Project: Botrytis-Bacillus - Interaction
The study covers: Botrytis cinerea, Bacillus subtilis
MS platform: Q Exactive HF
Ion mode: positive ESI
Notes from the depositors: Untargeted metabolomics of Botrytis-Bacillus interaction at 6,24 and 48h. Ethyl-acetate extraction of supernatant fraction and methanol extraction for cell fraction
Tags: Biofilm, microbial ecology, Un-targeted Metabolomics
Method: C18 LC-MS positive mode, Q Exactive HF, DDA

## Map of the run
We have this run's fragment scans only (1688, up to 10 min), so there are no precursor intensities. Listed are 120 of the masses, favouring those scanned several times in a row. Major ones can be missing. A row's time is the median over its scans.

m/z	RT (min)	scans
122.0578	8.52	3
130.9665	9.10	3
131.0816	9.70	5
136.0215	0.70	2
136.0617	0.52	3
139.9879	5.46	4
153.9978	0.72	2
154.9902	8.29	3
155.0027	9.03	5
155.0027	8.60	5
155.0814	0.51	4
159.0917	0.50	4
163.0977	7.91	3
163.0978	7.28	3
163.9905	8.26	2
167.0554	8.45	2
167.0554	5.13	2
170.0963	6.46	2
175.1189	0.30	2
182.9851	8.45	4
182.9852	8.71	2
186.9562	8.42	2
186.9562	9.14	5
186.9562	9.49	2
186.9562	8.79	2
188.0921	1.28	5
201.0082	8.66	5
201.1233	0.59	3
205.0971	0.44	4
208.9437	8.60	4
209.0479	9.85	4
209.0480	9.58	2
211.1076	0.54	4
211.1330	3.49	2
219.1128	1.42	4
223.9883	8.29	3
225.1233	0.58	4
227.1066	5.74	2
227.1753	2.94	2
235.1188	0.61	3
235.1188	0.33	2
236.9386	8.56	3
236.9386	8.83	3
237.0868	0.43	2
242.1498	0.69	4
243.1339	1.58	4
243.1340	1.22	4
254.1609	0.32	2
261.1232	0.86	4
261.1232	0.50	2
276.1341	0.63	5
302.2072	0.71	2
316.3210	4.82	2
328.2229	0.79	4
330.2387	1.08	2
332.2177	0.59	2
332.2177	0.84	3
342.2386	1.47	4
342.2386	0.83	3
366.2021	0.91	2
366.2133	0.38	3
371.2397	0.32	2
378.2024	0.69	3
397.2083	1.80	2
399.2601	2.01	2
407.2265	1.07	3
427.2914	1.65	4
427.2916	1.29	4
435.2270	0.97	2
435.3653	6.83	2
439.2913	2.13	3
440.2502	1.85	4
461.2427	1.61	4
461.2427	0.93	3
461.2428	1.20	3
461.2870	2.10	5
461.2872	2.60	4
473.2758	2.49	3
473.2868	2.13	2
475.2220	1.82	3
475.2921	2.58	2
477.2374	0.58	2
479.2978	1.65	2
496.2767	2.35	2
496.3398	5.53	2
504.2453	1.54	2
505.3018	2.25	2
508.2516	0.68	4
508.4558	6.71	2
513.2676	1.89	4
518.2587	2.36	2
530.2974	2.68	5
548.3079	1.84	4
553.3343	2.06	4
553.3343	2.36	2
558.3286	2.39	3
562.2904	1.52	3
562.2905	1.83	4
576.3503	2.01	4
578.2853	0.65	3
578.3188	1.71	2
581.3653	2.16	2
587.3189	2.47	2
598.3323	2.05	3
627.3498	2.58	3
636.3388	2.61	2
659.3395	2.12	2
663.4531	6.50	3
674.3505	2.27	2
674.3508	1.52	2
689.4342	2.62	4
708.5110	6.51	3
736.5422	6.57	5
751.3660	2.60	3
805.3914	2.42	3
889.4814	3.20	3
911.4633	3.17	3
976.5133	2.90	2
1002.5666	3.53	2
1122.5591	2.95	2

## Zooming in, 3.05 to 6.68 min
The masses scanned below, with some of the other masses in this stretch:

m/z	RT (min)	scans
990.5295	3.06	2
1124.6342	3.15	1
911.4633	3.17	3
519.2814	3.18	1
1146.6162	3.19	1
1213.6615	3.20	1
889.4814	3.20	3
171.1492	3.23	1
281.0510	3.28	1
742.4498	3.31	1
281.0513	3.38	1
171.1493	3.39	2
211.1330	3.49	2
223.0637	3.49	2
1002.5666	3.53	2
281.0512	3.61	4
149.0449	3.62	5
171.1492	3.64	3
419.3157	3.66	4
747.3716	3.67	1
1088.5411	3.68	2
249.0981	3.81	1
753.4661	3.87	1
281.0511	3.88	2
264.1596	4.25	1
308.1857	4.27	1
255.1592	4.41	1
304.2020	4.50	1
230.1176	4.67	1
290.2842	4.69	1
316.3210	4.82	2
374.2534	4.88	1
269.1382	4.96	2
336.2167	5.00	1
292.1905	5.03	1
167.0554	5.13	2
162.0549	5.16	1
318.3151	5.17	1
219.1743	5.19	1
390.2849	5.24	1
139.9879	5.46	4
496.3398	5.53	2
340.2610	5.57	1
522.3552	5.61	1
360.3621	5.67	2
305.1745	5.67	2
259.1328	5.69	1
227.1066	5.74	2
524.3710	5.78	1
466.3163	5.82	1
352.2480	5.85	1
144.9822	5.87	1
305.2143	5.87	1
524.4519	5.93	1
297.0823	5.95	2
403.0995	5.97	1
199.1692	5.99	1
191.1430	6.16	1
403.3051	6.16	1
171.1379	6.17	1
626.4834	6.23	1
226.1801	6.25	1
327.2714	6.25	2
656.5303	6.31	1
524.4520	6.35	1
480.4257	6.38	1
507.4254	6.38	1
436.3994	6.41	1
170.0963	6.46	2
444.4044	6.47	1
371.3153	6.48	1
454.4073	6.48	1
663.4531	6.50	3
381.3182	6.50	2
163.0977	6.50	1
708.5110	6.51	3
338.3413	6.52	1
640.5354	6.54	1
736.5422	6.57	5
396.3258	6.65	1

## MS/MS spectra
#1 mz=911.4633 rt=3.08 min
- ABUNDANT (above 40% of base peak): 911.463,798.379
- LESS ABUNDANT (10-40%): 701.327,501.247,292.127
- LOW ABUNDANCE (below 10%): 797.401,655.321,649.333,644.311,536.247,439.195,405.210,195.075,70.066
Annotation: Tentatively CCC(C)C(NC(=O)C1CCCN1C(=O)CNC(=O)C1CCCN1C(=O)C(Cc1ccccc1)NC(=O)C1CCCN1C(=O)C(Cc1ccc(O)cc1)NC(=O)C(N)C(C)C)C(=O)O or a related isomer (C46H64N8O10, [M+Na]+). Estimated probability 0.55. Class: Carboxylic acids and derivatives.
Fragment ions: 911.463 = C46H64N8NaO10+ (precursor); 798.379 = C40H53N7NaO9+ (C6H11NO lost); 644.311 = C38H43N3NaO5+; 292.127 = C12H19N3NaO4+; 70.066 = C4H8N+

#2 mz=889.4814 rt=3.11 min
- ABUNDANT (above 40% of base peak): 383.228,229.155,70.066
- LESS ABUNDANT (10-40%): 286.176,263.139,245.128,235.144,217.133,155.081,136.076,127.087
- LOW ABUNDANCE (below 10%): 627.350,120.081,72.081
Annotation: Appears at about the same time as scan 1, and the two masses fit one molecule, C46H64N8O10, as [M+Na]+ there and [M+H]+ here. Tentatively CCC(C)C(NC(=O)C1CCCN1C(=O)CNC(=O)C1CCCN1C(=O)C(Cc1ccccc1)NC(=O)C1CCCN1C(=O)C(Cc1ccc(O)cc1)NC(=O)C(N)C(C)C)C(=O)O or a related isomer (C46H64N8O10, [M+H]+). Estimated probability 0.52.
Fragment ions: 627.350 = C32H47N6O7+; 286.176 = C13H24N3O4+; 263.139 = C14H19N2O3+; 245.128 = C14H17N2O2+; 235.144 = C13H19N2O2+; 229.155 = C11H21N2O3+; 217.133 = C13H17N2O+; 155.081 = C7H11N2O2+; 136.076 = C8H10NO+; 127.087 = C6H11N2O+; 120.081 = C8H10N+; 72.081 = C4H10N+; 70.066 = C4H8N+
Candidates for C46H64N8O10 [M+H]+, with the chance of each: CCC(C)C(NC(=O)C1CCCN1C(=O)CNC(=O)C1CCCN1C(=O)C(Cc1ccccc1)NC(=O)C1CCCN1C(=O)C(Cc1ccc(O)cc1)NC(=O)C(N)C(C)C)C(=O)O 0.23; CCC(C)C(NC(=O)C1CCCN1C(=O)CNC(=O)C1CCCN1C(=O)C(Cc1ccccc1)NC(=O)C1CCCN1C(=O)C(NC(=O)C(N)Cc1ccc(O)cc1)C(C)C)C(=O)O (in silico) 0.03; other 0.74

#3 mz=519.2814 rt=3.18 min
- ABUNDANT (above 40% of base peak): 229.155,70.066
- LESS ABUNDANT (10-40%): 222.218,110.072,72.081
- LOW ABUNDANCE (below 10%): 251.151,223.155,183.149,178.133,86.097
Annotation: Best ion formula, uncertain: C26H39N4O7+. Estimated probability 0.55.
Fragment ions: 251.151 = C12H19N4O2+; 229.155 = C11H21N2O3+; 223.155 = C10H23O5+; 183.149 = C10H19N2O+; 178.133 = C10H16N3+; 110.072 = C5H8N3+; 86.097 = C5H12N+; 72.081 = C4H10N+; 70.066 = C4H8N+

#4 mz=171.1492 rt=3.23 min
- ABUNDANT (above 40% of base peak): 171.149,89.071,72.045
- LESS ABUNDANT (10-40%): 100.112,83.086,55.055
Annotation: Ion C9H19N2O+, likely [M+H]+ of C9H18N2O; structure open. Estimated probability 0.90.
Fragment ions: 171.149 = C9H19N2O+ (precursor); 100.112 = C6H14N+ (C3H5NO lost); 89.071 = C3H9N2O+ (C6H10 lost); 83.086 = C6H11+ (C3H8N2O lost); 72.045 = C3H6NO+ (C6H13N lost); 55.055 = C4H7+ (C5H12N2O lost)
Candidates for C9H18N2O [M+H]+, with the chance of each: 3-Cyclohexyl-1,1-dimethylurea, CN(C)C(=O)NC1CCCCC1 0.28; other 0.72

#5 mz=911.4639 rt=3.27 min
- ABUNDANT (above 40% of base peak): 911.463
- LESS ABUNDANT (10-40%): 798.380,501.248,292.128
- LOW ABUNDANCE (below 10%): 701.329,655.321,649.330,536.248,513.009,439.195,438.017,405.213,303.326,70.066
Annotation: Tentatively CCC(C)C(NC(=O)C1CCCN1C(=O)CNC(=O)C1CCCN1C(=O)C(Cc1ccccc1)NC(=O)C1CCCN1C(=O)C(Cc1ccc(O)cc1)NC(=O)C(N)C(C)C)C(=O)O or a related isomer (C46H64N8O10, [M+Na]+). Estimated probability 0.55.
Fragment ions: 911.463 = C46H64N8NaO10+ (precursor); 798.380 = C40H53N7NaO9+ (C6H11NO lost); 70.066 = C4H8N+

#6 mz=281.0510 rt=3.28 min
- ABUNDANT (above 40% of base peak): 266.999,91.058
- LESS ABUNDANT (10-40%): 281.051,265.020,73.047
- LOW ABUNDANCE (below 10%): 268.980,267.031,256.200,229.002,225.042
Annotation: Reads as siloxane background ion. Estimated probability 0.95.

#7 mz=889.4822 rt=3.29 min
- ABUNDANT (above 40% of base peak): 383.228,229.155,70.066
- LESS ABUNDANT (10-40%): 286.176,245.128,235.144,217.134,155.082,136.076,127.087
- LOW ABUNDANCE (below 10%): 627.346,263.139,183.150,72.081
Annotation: This mass peaks at the same time as that of scan 1, and together they fit one molecule, C46H64N8O10, as [M+Na]+ there and [M+H]+ here. Tentatively CCC(C)C(NC(=O)C1CCCN1C(=O)CNC(=O)C1CCCN1C(=O)C(Cc1ccccc1)NC(=O)C1CCCN1C(=O)C(Cc1ccc(O)cc1)NC(=O)C(N)C(C)C)C(=O)O or a related isomer (C46H64N8O10, [M+H]+). Estimated probability 0.52. Class: Carboxylic acids and derivatives.
Fragment ions: 286.176 = C13H24N3O4+; 263.139 = C14H19N2O3+; 245.128 = C14H17N2O2+; 235.144 = C13H19N2O2+; 229.155 = C11H21N2O3+; 217.134 = C13H17N2O+; 183.150 = C10H19N2O+; 155.082 = C7H11N2O2+; 136.076 = C8H10NO+; 127.087 = C6H11N2O+; 72.081 = C4H10N+; 70.066 = C4H8N+
Candidates for C46H64N8O10 [M+H]+, with the chance of each: CCC(C)C(NC(=O)C1CCCN1C(=O)CNC(=O)C1CCCN1C(=O)C(Cc1ccccc1)NC(=O)C1CCCN1C(=O)C(Cc1ccc(O)cc1)NC(=O)C(N)C(C)C)C(=O)O 0.23; CCC(C)C(NC(=O)C1CCCN1C(=O)CNC(=O)C1CCCN1C(=O)C(Cc1ccccc1)NC(=O)C1CCCN1C(=O)C(NC(=O)C(N)Cc1ccc(O)cc1)C(C)C)C(=O)O (in silico) 0.03; other 0.74

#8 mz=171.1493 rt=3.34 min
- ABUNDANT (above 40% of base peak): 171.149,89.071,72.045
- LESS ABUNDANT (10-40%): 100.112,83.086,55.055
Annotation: Ion C9H19N2O+, likely [M+H]+ of C9H18N2O; structure open. Estimated probability 0.90.
Fragment ions: 171.149 = C9H19N2O+ (precursor); 100.112 = C6H14N+ (C3H5NO lost); 89.071 = C3H9N2O+ (C6H10 lost); 83.086 = C6H11+ (C3H8N2O lost); 72.045 = C3H6NO+ (C6H13N lost); 55.055 = C4H7+ (C5H12N2O lost)
Candidates for C9H18N2O [M+H]+, with the chance of each: 3-Cyclohexyl-1,1-dimethylurea, CN(C)C(=O)NC1CCCCC1 0.28; other 0.72

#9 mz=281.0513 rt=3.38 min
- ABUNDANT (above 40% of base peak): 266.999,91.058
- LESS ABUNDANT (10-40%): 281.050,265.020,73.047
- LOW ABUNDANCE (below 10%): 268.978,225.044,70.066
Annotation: Reads as siloxane background ion. Estimated probability 0.95.

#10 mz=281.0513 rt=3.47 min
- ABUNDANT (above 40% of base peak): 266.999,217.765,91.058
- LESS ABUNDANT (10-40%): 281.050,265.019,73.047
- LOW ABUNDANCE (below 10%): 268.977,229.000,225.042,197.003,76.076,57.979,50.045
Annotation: Reads as siloxane background ion. Estimated probability 0.95.

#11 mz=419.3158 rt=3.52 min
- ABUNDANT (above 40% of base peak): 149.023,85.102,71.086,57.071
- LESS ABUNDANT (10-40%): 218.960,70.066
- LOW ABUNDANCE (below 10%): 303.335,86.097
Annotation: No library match. Formula: undetermined. Small ions: 86.097 C5H12N+, 85.102 C6H13+, 70.066 C4H8N+.

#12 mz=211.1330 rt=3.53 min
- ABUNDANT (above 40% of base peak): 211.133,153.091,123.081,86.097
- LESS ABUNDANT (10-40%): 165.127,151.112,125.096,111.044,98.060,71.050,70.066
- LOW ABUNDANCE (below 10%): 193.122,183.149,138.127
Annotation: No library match. Formula: undetermined. Losses from the precursor: CH2O2 to 165.127, C2H4O2 to 151.112. Small ions: 151.112 C10H15O+, 125.096 C8H13O+, 123.081 C8H11O+, 111.044 C6H7O2+, 86.097 C5H12N+, 71.050 C4H7O+.

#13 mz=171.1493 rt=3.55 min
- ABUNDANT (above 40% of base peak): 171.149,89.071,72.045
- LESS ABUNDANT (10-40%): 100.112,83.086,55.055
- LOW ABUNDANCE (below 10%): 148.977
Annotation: Ion C9H19N2O+, likely [M+H]+ of C9H18N2O; structure open. Estimated probability 0.90.
Fragment ions: 171.149 = C9H19N2O+ (precursor); 100.112 = C6H14N+ (C3H5NO lost); 89.071 = C3H9N2O+ (C6H10 lost); 83.086 = C6H11+ (C3H8N2O lost); 72.045 = C3H6NO+ (C6H13N lost); 55.055 = C4H7+ (C5H12N2O lost)
Candidates for C9H18N2O [M+H]+, with the chance of each: 3-Cyclohexyl-1,1-dimethylurea, CN(C)C(=O)NC1CCCCC1 0.28; other 0.72

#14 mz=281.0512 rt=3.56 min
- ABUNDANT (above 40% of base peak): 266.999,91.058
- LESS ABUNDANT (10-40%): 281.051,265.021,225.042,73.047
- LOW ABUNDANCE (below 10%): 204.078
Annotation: Reads as siloxane background ion. Estimated probability 0.95.

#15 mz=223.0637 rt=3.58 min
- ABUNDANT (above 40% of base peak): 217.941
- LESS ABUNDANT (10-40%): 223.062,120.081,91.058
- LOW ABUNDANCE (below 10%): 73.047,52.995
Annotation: Reads as siloxane background ion. A better scan would help confirm this. Estimated probability 0.93.

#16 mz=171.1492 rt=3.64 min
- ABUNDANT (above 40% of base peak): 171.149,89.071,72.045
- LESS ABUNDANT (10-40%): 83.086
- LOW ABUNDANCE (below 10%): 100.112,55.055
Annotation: Ion C9H19N2O+, likely [M+H]+ of C9H18N2O; structure open. Estimated probability 0.90.
Fragment ions: 171.149 = C9H19N2O+ (precursor); 100.112 = C6H14N+ (C3H5NO lost); 89.071 = C3H9N2O+ (C6H10 lost); 83.086 = C6H11+ (C3H8N2O lost); 72.045 = C3H6NO+ (C6H13N lost); 55.055 = C4H7+ (C5H12N2O lost)
Candidates for C9H18N2O [M+H]+, with the chance of each: 3-Cyclohexyl-1,1-dimethylurea, CN(C)C(=O)NC1CCCCC1 0.28; other 0.72

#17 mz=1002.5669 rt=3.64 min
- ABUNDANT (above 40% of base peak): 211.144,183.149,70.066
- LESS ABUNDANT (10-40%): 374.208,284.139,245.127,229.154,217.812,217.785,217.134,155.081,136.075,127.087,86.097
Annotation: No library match. Formula: undetermined. Small ions: 127.087 C6H11N2O+, 86.097 C5H12N+.

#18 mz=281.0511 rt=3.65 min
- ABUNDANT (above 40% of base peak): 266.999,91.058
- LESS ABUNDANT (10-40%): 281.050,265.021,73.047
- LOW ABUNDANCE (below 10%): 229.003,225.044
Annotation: Reads as siloxane background ion. Estimated probability 0.95.

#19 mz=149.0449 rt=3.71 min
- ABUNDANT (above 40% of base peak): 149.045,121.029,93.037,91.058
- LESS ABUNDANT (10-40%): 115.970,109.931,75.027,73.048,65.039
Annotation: Best ion formula, uncertain: C5H9O5+. A better scan would help confirm this. Some main peaks are unassigned, so the spectrum may be mixed.

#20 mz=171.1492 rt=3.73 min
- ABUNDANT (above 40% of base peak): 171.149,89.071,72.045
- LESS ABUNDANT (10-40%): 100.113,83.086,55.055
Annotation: Ion C9H19N2O+, likely [M+H]+ of C9H18N2O; structure open. Estimated probability 0.90.
Fragment ions: 171.149 = C9H19N2O+ (precursor); 100.113 = C6H14N+ (C3H5NO lost); 89.071 = C3H9N2O+ (C6H10 lost); 83.086 = C6H11+ (C3H8N2O lost); 72.045 = C3H6NO+ (C6H13N lost); 55.055 = C4H7+ (C5H12N2O lost)
Candidates for C9H18N2O [M+H]+, with the chance of each: 3-Cyclohexyl-1,1-dimethylurea, CN(C)C(=O)NC1CCCCC1 0.28; other 0.72

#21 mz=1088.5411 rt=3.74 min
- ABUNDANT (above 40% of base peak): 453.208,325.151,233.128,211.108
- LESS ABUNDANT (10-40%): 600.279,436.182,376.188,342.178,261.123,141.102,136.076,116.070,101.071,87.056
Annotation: Best ion formula, uncertain: C53H74N11O14+. Estimated probability 0.51.
Fragment ions: 342.178 = C14H24N5O5+; 325.151 = C14H21N4O5+; 261.123 = C14H17N2O3+; 233.128 = C13H17N2O2+; 211.108 = C10H15N2O3+; 141.102 = C7H13N2O+; 136.076 = C8H10NO+; 116.070 = C5H10NO2+; 101.071 = C4H9N2O+; 87.056 = C3H7N2O+

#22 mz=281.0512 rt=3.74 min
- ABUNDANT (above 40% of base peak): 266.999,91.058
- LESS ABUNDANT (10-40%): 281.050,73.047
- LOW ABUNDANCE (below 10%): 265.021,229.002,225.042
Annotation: Reads as siloxane background ion. Estimated probability 0.95.

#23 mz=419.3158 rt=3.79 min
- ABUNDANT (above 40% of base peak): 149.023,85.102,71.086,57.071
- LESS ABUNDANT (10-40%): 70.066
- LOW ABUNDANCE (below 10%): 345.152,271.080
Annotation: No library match. Formula: undetermined. Small ions: 85.102 C6H13+, 70.066 C4H8N+.

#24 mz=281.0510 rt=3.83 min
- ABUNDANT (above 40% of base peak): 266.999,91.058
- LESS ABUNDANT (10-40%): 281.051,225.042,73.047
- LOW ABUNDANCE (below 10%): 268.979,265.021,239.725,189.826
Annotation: Reads as siloxane background ion. Estimated probability 0.95.

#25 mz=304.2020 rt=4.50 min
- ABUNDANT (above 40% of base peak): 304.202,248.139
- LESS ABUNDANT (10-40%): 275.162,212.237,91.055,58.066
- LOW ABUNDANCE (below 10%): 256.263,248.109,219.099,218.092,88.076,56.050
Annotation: Best ion formula, uncertain: C17H26N3O2+. Estimated probability 0.55.
Fragment ions: 304.202 = C17H26N3O2+ (precursor); 248.139 = C13H18N3O2+ (C4H8 lost); 218.092 = C11H12N3O2+ (C6H14 lost); 91.055 = C7H7+; 88.076 = C4H10NO+; 58.066 = C3H8N+; 56.050 = C3H6N+

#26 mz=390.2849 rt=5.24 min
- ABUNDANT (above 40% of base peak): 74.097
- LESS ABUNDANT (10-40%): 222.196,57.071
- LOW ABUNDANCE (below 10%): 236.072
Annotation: Best ion formula, uncertain: C20H40NO6+. Estimated probability 0.59.
Fragment ions: 74.097 = C4H12N+; 57.071 = C4H9+

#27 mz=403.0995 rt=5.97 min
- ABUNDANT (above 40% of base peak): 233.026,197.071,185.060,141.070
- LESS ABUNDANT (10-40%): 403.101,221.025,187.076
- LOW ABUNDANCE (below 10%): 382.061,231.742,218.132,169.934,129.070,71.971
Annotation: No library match. Ranked ion formulas (unconfirmed): C19H20ClN4O2S+ 0.10. Small ions: 141.070 C11H9+, 129.070 C10H9+.

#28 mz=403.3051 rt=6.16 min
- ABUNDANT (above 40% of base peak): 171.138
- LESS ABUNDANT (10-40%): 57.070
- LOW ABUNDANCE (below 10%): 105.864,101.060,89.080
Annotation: Tentatively Triethylene glycol bis(2-ethylhexanoate), CCCCC(CC)C(=O)OCCOCCOCCOC(=O)C(CC)CCCC (C22H42O6, [M+H]+). Estimated probability 0.58.
Fragment ions: 171.138 = C10H19O2+; 101.060 = C5H9O2+; 57.070 = C4H9+
Candidates for C22H42O6 [M+H]+, with the chance of each: Triethylene glycol bis(2-ethylhexanoate), CCCCC(CC)C(=O)OCCOCCOCCOC(=O)C(CC)CCCC 0.58; Span 40, CCCCCCCCCCCCCCCC(=O)OCC(O)C1OCC(O)C1O 0.12; 2-[2-[2-(2-ethylhexanoyloxy)ethoxy]ethoxy]ethyl octanoate, CCCCCCCC(=O)OCCOCCOCCOC(=O)C(CC)CCCC 0.11; CCCCC(CC)C(=O)OCCOCCOC(CCCC)(C(=O)O)C(C)CC 0.04; CCCCC(CC)C(=O)OCCOCCOC(CC)(CCCC)C(=O)OCC 0.03; other 0.12

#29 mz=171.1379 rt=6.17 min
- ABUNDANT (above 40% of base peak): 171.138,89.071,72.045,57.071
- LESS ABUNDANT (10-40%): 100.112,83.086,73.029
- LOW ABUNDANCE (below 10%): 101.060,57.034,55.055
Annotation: Ion C10H19O2+, likely [M+H]+ of C10H18O2; structure open.

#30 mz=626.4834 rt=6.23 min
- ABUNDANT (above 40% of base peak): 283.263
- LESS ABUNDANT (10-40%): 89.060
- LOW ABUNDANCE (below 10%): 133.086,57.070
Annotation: [M+NH4]+ of C32H64O10; probably CCCCCCCCCCCCCCCC(=O)OCCOCCOCCOCCOCCOCCOCCOCCO or a near isomer. Estimated probability 0.78. Class: Fatty Acyls.
Fragment ions: 283.263 = C18H35O2+; 133.086 = C6H13O3+; 89.060 = C4H9O2+; 57.070 = C4H9+

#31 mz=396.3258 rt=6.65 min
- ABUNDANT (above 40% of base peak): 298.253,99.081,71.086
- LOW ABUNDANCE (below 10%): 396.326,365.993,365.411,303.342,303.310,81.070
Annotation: Best ion formula, uncertain: C27H42NO+. Estimated probability 0.60.
Fragment ions: 396.326 = C27H42NO+ (precursor); 298.253 = C21H32N+ (C6H10O lost); 99.081 = C6H11O+; 81.070 = C6H9+; 71.086 = C5H11+

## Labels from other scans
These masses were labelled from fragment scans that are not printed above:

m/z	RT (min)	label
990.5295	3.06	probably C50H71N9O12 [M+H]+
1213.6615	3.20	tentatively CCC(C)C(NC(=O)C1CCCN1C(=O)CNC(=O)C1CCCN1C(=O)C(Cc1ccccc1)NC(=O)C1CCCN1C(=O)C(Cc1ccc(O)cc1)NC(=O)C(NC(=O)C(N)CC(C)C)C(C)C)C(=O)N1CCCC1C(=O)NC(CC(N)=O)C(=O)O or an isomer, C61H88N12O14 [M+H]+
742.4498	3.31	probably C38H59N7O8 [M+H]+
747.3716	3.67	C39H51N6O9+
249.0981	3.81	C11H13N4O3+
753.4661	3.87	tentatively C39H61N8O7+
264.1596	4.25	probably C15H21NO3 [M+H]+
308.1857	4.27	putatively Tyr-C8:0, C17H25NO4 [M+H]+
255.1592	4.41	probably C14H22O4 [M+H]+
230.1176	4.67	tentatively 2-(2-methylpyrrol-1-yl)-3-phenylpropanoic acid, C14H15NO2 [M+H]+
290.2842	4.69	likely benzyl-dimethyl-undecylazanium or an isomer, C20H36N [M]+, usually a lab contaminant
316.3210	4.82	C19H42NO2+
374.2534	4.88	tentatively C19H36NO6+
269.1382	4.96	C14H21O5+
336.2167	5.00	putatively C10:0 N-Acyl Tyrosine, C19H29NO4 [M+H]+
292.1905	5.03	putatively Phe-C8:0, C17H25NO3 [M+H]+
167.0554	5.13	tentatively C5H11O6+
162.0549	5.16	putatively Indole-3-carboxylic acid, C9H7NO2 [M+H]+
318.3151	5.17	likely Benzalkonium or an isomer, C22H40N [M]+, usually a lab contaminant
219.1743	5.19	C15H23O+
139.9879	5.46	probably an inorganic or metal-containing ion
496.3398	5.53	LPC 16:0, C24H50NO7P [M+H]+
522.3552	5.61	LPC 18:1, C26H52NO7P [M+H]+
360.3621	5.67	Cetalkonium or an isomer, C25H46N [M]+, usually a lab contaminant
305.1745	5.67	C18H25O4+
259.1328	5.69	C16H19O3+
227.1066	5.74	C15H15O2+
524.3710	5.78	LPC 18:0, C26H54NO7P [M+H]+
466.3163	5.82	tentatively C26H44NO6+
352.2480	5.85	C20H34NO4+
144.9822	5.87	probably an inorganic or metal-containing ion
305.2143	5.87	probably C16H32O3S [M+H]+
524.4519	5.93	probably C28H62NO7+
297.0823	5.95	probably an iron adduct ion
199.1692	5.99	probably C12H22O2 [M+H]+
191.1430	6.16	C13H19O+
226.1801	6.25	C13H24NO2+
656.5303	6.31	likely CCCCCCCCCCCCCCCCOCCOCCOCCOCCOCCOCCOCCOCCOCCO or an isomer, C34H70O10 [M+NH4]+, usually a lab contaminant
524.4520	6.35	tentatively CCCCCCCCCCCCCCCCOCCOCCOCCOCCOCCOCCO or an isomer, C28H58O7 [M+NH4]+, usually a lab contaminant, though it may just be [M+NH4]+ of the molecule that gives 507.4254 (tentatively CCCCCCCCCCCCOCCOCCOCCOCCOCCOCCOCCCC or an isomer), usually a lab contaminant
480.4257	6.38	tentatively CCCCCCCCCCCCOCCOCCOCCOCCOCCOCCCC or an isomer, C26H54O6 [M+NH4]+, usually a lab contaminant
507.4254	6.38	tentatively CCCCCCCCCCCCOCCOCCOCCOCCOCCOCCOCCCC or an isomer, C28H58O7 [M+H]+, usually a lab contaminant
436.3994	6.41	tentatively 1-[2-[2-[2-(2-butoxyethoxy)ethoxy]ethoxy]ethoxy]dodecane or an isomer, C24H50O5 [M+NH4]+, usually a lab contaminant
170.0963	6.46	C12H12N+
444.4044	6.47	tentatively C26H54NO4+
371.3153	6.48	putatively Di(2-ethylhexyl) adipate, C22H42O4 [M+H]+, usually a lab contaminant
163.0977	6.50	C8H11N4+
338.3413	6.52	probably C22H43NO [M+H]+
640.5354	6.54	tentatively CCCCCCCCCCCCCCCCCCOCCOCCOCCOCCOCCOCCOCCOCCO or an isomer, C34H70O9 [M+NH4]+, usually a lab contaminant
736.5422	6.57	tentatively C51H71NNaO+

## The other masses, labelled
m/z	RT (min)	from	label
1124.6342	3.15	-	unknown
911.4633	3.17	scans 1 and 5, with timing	probably [M+Na]+ of the molecule that gives 889.4814 (C46H64N8O10)
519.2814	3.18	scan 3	tentatively C26H39N4O7+
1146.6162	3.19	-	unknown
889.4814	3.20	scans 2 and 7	tentatively CCC(C)C(NC(=O)C1CCCN1C(=O)CNC(=O)C1CCCN1C(=O)C(Cc1ccccc1)NC(=O)C1CCCN1C(=O)C(Cc1ccc(O)cc1)NC(=O)C(N)C(C)C)C(=O)O or an isomer, C46H64N8O10 [M+H]+
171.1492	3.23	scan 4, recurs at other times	probably C9H18N2O [M+H]+ (perhaps background, or a peak's tail)
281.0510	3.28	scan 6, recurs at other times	probably a siloxane background ion (perhaps background, or a peak's tail)
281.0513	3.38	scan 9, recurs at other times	probably a siloxane background ion (perhaps background, or a peak's tail)
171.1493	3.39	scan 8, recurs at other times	probably C9H18N2O [M+H]+ (perhaps background, or a peak's tail)
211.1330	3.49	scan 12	unknown
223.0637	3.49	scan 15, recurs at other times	probably a siloxane background ion (perhaps background, or a peak's tail)
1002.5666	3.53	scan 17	unknown
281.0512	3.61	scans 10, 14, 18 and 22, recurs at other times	probably a siloxane background ion (perhaps background, or a peak's tail)
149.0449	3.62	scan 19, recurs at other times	tentatively C5H9O5+ (the spectrum may be mixed) (perhaps background, or a peak's tail)
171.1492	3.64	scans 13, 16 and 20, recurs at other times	probably C9H18N2O [M+H]+ (perhaps background, or a peak's tail)
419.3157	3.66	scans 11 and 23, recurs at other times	unknown (perhaps background, or a peak's tail)
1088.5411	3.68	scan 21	tentatively C53H74N11O14+
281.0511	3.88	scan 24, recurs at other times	probably a siloxane background ion (perhaps background, or a peak's tail)
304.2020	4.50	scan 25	tentatively C17H26N3O2+
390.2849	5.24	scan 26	tentatively C20H40NO6+
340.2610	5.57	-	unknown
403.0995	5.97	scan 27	unknown
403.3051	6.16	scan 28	tentatively Triethylene glycol bis(2-ethylhexanoate), C22H42O6 [M+H]+, usually a lab contaminant
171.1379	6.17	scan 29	probably C10H18O2 [M+H]+
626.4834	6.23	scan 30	likely CCCCCCCCCCCCCCCC(=O)OCCOCCOCCOCCOCCOCCOCCOCCO or an isomer, C32H64O10 [M+NH4]+, usually a lab contaminant
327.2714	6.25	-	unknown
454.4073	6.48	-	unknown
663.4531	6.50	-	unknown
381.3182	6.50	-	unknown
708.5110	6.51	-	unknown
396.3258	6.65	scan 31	tentatively C27H42NO+

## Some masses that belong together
- At 3.20 min, 2 masses probably come from one molecule, tentatively CCC(C)C(NC(=O)C1CCCN1C(=O)CNC(=O)C1CCCN1C(=O)C(Cc1ccccc1)NC(=O)C1CCCN1C(=O)C(Cc1ccc(O)cc1)NC(=O)C(N)C(C)C)C(=O)O or an isomer (C46H64N8O10): 889.4814 [M+H]+ and 911.4633 [M+Na]+.